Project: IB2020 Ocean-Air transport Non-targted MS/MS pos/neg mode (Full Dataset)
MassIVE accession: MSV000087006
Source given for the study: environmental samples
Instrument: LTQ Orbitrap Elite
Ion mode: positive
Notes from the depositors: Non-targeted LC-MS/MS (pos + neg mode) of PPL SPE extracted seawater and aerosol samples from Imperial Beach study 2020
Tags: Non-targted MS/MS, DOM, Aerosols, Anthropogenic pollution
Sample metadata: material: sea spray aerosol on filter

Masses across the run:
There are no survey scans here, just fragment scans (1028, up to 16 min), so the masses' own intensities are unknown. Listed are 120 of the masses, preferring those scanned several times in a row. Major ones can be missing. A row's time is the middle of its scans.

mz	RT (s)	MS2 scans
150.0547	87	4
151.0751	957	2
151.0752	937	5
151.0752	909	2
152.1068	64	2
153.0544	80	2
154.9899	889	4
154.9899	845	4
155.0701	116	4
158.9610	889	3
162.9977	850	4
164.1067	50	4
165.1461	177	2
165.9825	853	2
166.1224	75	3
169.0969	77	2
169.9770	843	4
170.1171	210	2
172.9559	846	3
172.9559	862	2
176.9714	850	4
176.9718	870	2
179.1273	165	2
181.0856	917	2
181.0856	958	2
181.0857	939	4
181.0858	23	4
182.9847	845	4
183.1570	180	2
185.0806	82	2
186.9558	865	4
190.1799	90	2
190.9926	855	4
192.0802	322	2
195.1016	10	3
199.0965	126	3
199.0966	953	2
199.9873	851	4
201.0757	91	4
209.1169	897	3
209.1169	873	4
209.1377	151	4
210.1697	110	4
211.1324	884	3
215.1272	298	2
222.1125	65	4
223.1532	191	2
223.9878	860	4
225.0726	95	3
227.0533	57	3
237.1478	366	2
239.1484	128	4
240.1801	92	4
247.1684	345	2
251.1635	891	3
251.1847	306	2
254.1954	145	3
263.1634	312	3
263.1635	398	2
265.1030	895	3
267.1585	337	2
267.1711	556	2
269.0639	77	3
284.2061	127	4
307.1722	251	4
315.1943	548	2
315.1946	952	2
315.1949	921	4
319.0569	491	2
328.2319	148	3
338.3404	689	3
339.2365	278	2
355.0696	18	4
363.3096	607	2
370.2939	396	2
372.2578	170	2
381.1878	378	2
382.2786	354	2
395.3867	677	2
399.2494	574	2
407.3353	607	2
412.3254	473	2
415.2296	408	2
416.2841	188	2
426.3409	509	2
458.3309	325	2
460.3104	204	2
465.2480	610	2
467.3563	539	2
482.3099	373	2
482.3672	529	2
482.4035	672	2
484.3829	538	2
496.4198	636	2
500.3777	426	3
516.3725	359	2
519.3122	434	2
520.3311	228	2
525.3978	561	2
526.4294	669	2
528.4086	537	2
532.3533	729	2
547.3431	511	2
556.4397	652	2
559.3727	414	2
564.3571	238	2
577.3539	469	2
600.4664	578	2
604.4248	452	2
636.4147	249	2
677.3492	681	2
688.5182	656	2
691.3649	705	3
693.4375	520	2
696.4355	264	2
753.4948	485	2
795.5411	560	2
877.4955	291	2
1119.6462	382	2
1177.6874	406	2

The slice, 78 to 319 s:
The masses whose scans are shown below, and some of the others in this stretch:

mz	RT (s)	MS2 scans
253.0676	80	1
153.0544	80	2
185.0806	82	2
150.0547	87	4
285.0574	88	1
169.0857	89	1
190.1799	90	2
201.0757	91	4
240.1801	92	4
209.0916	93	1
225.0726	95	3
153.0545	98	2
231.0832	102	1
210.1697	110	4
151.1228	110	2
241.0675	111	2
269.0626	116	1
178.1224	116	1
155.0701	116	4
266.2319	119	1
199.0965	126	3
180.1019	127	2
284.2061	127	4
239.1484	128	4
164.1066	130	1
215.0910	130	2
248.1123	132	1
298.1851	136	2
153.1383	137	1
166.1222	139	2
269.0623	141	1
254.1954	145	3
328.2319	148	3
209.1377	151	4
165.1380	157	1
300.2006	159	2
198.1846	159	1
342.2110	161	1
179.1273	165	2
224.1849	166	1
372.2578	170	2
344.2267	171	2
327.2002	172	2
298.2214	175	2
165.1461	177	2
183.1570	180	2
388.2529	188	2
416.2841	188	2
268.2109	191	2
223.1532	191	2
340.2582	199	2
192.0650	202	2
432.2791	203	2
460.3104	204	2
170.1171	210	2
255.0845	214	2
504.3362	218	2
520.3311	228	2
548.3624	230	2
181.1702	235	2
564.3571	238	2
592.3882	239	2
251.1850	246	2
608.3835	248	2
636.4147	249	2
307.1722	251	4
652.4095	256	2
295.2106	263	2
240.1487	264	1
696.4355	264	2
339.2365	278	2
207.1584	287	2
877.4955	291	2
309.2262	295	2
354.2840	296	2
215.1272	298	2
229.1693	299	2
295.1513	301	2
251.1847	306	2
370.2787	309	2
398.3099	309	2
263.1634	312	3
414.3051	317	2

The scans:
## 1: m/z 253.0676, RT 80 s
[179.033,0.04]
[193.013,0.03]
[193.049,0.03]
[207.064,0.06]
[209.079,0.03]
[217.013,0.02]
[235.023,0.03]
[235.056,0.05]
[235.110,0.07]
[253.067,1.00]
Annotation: Best ion formula, uncertain: C10H14NaO6+. This scan alone may not settle the call.

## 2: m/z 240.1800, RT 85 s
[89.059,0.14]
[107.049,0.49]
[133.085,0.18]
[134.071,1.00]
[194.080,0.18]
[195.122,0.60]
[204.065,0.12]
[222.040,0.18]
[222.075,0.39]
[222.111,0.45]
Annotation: Composition C10H26NO5+; not identified further. This scan alone may not settle the call.

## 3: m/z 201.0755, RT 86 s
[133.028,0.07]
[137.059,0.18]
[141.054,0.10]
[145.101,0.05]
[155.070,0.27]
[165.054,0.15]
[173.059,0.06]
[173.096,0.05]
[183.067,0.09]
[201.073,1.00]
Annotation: Losses from the precursor: 2 H2O to 165.054, CH2O2 to 155.070, C2H4O2 to 141.054, CH2O2 + H2O to 137.059. Tentative formulas, best first: C9H13O5+, score 0.90. The first would be C9H12O5 as [M+H]+. If C9H13O5+: assigned product ions: 165.054 C9H9O3+, 155.070 C8H11O3+, 141.054 C7H9O3+, 137.059 C8H9O2+, 133.028 C8H5O2+.

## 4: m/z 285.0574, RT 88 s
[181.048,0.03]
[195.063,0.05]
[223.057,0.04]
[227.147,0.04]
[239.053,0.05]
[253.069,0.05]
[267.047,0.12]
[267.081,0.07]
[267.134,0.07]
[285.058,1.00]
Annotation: Likely formula C10H14O8 ([M+Na]+, ion C10H14NaO8+).

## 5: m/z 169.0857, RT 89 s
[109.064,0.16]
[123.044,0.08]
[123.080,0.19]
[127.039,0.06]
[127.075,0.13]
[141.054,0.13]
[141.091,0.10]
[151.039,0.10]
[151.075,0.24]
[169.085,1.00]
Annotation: Losses from the precursor: H2O to 151.075, C2H4 to 141.054, CH2O2 to 123.080, C2H4O2 to 109.064. By mass alone: 141.091 C8H13O2+, 141.054 C7H9O3+, 127.075 C7H11O2+, 127.039 C6H7O3+, 123.080 C8H11O+, 123.044 C7H7O2+, 109.064 C7H9O+.

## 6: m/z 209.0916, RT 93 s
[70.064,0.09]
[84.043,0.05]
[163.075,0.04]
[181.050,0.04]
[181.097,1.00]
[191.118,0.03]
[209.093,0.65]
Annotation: Losses from the precursor: CO to 181.097. Tentative formulas, best first: C10H13N2O3+, score 0.69. The first would be C10H12N2O3 as [M+H]+.

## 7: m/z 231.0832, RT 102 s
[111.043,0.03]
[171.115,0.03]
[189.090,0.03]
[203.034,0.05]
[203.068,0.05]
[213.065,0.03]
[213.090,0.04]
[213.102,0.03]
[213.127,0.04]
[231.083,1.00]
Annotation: Best ion formula, uncertain: C8H16NaO6+. Another ion of the same compound would help confirm this.

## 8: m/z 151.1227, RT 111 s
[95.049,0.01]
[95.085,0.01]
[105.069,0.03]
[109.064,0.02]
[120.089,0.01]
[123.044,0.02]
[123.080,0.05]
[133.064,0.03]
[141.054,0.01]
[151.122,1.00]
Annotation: By mass alone: 105.069 C8H9+, 95.085 C7H11+.

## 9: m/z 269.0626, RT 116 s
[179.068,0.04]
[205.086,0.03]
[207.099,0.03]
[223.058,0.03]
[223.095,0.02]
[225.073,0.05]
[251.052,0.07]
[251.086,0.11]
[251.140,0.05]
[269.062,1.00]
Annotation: Likely formula C10H14O7 ([M+Na]+, ion C10H14NaO7+).

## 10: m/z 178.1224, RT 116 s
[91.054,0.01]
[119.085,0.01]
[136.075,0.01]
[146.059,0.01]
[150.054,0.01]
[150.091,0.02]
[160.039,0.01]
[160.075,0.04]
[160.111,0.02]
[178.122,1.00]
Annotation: Likely formula C11H15NO ([M+H]+, ion C11H16NO+).

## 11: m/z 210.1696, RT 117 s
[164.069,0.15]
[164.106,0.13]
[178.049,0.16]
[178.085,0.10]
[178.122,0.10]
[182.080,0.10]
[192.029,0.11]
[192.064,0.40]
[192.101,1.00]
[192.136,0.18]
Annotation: Best ion formula, uncertain: C9H24NO4+. Another ion of the same compound would help confirm this.

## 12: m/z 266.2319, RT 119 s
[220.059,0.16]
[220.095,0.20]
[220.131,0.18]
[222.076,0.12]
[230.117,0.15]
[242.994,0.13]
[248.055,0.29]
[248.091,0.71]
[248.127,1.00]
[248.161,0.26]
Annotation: No annotation.

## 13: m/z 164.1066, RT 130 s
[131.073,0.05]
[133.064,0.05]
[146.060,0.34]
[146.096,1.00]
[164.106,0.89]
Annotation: Likely formula C10H13NO ([M+H]+, ion C10H14NO+).
Fragment ions: 133.064 C9H9O+ loss of CH5N | 146.096 C10H12N+ loss of H2O | 164.106 precursor
Ranked candidates for C10H13NO [M+H]+: Methcathinone, CNC(C)C(=O)c1ccccc1 43% | not listed 57%

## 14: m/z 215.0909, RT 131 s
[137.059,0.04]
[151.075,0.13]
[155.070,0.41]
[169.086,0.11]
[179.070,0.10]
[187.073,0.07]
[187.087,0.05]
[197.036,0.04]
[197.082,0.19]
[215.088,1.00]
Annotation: Losses from the precursor: 2 H2O to 179.070, CH2O2 to 169.086, C2H4O2 to 155.070, CH2O2 + H2O to 151.075. By mass alone: 169.086 C9H13O3+, 155.070 C8H11O3+, 151.075 C9H11O2+, 137.059 C8H9O2+.

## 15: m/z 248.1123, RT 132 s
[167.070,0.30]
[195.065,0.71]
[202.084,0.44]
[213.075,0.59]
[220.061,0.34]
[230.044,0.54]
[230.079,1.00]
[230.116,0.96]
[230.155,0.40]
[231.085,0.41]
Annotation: Best ion formula, uncertain: C10H18NO6+.

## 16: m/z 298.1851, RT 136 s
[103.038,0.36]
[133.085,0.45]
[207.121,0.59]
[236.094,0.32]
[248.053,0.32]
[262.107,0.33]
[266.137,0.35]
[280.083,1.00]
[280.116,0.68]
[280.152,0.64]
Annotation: Composition C12H28NO7+; not identified further. This scan alone may not settle the call.

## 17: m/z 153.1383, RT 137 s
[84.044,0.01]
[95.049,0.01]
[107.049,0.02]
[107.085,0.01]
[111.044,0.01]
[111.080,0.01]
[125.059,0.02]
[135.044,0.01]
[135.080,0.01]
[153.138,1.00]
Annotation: Best ion formula, uncertain: C9H17N2+. Another ion of the same compound would help confirm this.

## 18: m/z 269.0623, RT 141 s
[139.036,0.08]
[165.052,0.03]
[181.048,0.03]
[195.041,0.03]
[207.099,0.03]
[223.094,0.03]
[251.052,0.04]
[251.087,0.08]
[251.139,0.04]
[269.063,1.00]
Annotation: Likely formula C10H14O7 ([M+Na]+, ion C10H14NaO7+).

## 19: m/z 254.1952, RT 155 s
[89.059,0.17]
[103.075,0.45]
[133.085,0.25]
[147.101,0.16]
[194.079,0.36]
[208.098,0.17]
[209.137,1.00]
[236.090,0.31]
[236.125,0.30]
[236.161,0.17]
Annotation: Likely formula C11H24O5 ([M+NH4]+, ion C11H28NO5+). Class: Organooxygen compounds. This scan alone may not settle the call.
Fragment ions: 89.059 C4H9O2+ | 103.075 C5H11O2+ | 133.085 C6H13O3+ | 209.137 C9H21O5+ loss of C2H7N
Ranked candidates for C11H24O5 [M+NH4]+: 1-[2-[2-(2-ethoxyethoxy)ethoxy]ethoxy]-2-methoxyethane, CCOCCOCCOCCOCCOC 15% | not listed 85%

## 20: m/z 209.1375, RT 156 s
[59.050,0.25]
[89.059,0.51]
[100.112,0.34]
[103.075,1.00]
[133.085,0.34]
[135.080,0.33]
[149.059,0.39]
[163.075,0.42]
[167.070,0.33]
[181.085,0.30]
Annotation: Likely COCCOCCOCCOCCO (C9H20O5, [M+H]+).

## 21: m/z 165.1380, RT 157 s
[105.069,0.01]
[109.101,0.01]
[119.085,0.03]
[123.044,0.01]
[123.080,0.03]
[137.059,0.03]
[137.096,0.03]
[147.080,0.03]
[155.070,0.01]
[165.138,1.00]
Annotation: By mass alone: 119.085 C9H11+, 109.101 C8H13+, 105.069 C8H9+.

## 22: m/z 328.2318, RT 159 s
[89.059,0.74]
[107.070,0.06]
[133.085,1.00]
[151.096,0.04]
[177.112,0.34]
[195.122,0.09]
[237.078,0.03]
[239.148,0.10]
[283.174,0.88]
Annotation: Tentatively CCOCCOCCOCCOCCOCCOCCO (C14H30O7, [M+NH4]+). Class: Organooxygen compounds.
Fragment ions: 89.059 C4H9O2+ | 107.070 C4H11O3+ | 133.085 C6H13O3+ | 177.112 C8H17O4+ | 195.122 C8H19O5+ loss of C6H15NO2 | 239.148 C10H23O6+ loss of C4H11NO | 283.174 C12H27O7+ loss of C2H7N
Ranked candidates for C14H30O7 [M+NH4]+: CCOCCOCCOCCOCCOCCOCCO 63% | not listed 37%

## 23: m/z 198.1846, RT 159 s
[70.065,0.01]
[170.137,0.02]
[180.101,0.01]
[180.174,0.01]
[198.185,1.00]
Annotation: Best ion formula, uncertain: C12H24NO+.

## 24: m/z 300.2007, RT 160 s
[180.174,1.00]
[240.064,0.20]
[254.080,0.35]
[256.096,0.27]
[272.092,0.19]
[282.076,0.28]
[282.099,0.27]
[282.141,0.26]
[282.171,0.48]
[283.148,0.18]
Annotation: Composition C12H30NO7+; not identified further. This scan alone may not settle the call.

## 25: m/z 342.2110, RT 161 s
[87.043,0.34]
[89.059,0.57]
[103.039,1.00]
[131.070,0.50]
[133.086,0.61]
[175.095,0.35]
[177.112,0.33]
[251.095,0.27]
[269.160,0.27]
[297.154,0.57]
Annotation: [M+NH4]+ of C14H28O8; a weak lead is CCOC(=O)COCCOCCOCCOCCOCCO or something close to it.
Fragment ions: 87.043 C4H7O2+ | 89.059 C4H9O2+ | 103.039 C4H7O3+ | 131.070 C6H11O3+ | 133.086 C6H13O3+ | 175.095 C8H15O4+ | 177.112 C8H17O4+ loss of C6H15NO4 | 297.154 C12H25O8+ loss of C2H7N
Ranked candidates for C14H28O8 [M+NH4]+: CCOC(=O)COCCOCCOCCOCCOCCO 42% | not listed 58%

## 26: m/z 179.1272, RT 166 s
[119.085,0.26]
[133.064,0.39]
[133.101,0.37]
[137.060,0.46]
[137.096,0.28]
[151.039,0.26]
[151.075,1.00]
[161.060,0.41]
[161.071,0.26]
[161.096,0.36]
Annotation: Composition C8H19O4+; not identified further. This scan alone may not settle the call.

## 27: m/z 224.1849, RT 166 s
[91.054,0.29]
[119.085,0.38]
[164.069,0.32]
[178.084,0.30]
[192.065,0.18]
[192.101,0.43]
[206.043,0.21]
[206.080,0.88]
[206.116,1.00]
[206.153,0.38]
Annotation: Unassigned.

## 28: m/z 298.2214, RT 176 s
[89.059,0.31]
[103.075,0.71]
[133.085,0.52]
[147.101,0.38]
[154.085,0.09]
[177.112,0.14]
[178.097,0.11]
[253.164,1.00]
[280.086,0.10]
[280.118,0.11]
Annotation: Likely formula C13H28O6 ([M+NH4]+, ion C13H32NO6+). Class: Organooxygen compounds.
Fragment ions: 89.059 C4H9O2+ | 103.075 C5H11O2+ | 133.085 C6H13O3+ | 147.101 C7H15O3+ | 154.085 C8H12NO2+ | 253.164 C11H25O6+ loss of C2H7N

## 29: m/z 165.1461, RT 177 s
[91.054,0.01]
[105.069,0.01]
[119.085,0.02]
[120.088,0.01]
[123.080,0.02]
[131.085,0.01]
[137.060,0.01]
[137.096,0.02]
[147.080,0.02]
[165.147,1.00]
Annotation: Composition C11H18N+; not identified further. The selected precursor is its M+1 isotope peak.

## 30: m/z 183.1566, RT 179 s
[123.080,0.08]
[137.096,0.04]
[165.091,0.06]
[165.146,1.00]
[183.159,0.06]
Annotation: Losses from the precursor: H2O to 165.146.

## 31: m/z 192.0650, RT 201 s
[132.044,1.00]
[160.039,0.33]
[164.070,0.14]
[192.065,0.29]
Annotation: Likely formula C10H9NO3 ([M+H]+, ion C10H10NO3+).
Fragment ions: 132.044 C8H6NO+ loss of C2H4O2 | 160.039 C9H6NO2+ loss of CH4O | 164.070 C9H10NO2+ loss of CO | 192.065 precursor

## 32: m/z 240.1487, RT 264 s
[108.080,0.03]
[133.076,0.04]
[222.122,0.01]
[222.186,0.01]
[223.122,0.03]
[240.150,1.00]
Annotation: Ditolylguanidine, Cc1ccccc1N=C(N)Nc1ccccc1C; C15H17N3, [M+H]+. No standard was run. Class: Benzene and substituted derivatives.
Fragment ions: 108.080 C7H10N+ from *Nc1ccccc1C | 133.076 C8H9N2+ from *C(N)=Nc1ccccc1C | 223.122 C15H15N2+ loss of NH3 | 240.150 precursor
Ranked candidates for C15H17N3 [M+H]+: Ditolylguanidine, Cc1ccccc1N=C(N)Nc1ccccc1C 92% | not listed 8%

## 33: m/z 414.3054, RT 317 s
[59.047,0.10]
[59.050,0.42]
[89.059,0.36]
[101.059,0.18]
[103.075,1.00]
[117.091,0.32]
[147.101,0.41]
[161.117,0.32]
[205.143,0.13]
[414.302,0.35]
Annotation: Likely formula C19H40O8 ([M+NH4]+, ion C19H44NO8+). Class: Organooxygen compounds.
Fragment ions: 59.050 C3H7O+ | 89.059 C4H9O2+ | 101.059 C5H9O2+ | 103.075 C5H11O2+ | 117.091 C6H13O2+ | 147.101 C7H15O3+ | 161.117 C8H17O3+ | 205.143 C10H21O4+ | 414.302 precursor

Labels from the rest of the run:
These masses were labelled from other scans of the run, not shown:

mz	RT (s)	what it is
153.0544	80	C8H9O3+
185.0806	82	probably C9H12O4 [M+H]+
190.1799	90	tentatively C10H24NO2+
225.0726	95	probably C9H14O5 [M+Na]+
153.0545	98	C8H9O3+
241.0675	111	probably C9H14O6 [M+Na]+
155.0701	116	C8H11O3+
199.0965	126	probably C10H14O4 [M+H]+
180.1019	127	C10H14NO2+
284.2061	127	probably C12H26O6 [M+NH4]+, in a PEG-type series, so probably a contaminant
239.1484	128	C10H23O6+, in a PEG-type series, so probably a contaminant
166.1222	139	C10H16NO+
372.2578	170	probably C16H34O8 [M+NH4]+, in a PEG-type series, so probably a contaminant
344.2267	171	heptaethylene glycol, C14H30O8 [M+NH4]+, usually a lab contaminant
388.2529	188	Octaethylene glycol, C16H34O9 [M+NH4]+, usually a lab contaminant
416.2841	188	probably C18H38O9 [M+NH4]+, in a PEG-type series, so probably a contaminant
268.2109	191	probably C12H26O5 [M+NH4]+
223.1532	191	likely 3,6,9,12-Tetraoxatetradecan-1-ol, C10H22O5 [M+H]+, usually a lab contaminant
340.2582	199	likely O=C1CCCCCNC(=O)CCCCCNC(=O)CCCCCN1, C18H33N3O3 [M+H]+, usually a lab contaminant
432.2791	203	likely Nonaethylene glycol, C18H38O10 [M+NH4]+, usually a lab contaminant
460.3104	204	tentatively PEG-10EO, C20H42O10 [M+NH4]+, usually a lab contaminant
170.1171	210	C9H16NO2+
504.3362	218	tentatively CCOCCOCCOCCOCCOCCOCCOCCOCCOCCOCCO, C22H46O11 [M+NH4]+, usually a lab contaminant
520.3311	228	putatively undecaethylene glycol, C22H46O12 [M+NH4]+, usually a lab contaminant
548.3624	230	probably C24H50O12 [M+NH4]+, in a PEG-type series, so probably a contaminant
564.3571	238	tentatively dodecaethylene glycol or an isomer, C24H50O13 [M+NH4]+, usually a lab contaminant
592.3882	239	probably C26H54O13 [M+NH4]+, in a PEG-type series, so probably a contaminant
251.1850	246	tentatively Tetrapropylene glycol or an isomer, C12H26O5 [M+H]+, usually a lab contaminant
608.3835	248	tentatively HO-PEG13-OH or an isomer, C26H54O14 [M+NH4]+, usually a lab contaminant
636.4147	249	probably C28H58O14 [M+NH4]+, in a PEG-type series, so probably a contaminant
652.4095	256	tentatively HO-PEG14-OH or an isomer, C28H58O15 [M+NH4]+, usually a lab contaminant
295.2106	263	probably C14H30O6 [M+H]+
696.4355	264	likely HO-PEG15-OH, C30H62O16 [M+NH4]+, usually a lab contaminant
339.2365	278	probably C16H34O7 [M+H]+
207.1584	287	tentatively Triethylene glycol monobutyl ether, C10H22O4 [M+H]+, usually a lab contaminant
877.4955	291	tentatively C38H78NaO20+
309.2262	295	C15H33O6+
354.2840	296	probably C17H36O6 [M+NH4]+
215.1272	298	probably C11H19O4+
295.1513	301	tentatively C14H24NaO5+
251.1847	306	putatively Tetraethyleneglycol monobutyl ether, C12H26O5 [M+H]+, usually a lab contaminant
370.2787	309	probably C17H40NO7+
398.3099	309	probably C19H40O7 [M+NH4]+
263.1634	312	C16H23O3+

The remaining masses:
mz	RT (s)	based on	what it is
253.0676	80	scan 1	tentatively C10H14NaO6+
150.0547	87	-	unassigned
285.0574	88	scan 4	probably C10H14O8 [M+Na]+
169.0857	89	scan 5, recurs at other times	unassigned (perhaps background, or a peak's tail)
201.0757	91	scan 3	unassigned
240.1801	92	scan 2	probably C10H26NO5+
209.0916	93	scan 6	unassigned
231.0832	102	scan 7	tentatively C8H16NaO6+
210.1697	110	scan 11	tentatively C9H24NO4+
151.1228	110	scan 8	unassigned
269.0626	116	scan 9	probably C10H14O7 [M+Na]+
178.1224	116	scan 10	probably C11H15NO [M+H]+
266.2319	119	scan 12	unassigned
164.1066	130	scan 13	probably C10H13NO [M+H]+
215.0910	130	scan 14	unassigned
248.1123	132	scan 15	tentatively C10H18NO6+
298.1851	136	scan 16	probably C12H28NO7+
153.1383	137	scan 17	tentatively C9H17N2+
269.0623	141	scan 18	probably C10H14O7 [M+Na]+
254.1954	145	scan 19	probably C11H24O5 [M+NH4]+
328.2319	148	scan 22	tentatively CCOCCOCCOCCOCCOCCOCCO, C14H30O7 [M+NH4]+, usually a lab contaminant
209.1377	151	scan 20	likely COCCOCCOCCOCCO, C9H20O5 [M+H]+, usually a lab contaminant
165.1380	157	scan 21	unassigned
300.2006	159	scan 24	probably C12H30NO7+
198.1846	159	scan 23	tentatively C12H24NO+
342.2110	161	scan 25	tentatively CCOC(=O)COCCOCCOCCOCCOCCO or an isomer, C14H28O8 [M+NH4]+, usually a lab contaminant
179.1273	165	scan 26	probably C8H19O4+
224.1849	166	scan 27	unassigned
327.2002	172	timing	probably [M+H]+ of the molecule that gives 344.2267 (heptaethylene glycol), usually a lab contaminant
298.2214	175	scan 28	probably C13H28O6 [M+NH4]+
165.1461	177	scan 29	perhaps an isotope peak of C11H18N+
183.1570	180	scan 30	unassigned
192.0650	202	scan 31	probably C10H9NO3 [M+H]+
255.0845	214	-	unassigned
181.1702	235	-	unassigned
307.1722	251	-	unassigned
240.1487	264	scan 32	Ditolylguanidine, C15H17N3 [M+H]+, usually a lab contaminant
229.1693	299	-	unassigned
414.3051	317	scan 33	probably C19H40O8 [M+NH4]+

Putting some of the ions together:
- At 171 s, 2 masses probably come from one molecule, heptaethylene glycol (C14H30O8), usually a lab contaminant: 344.2267 [M+NH4]+ and 327.2002 [M+H]+.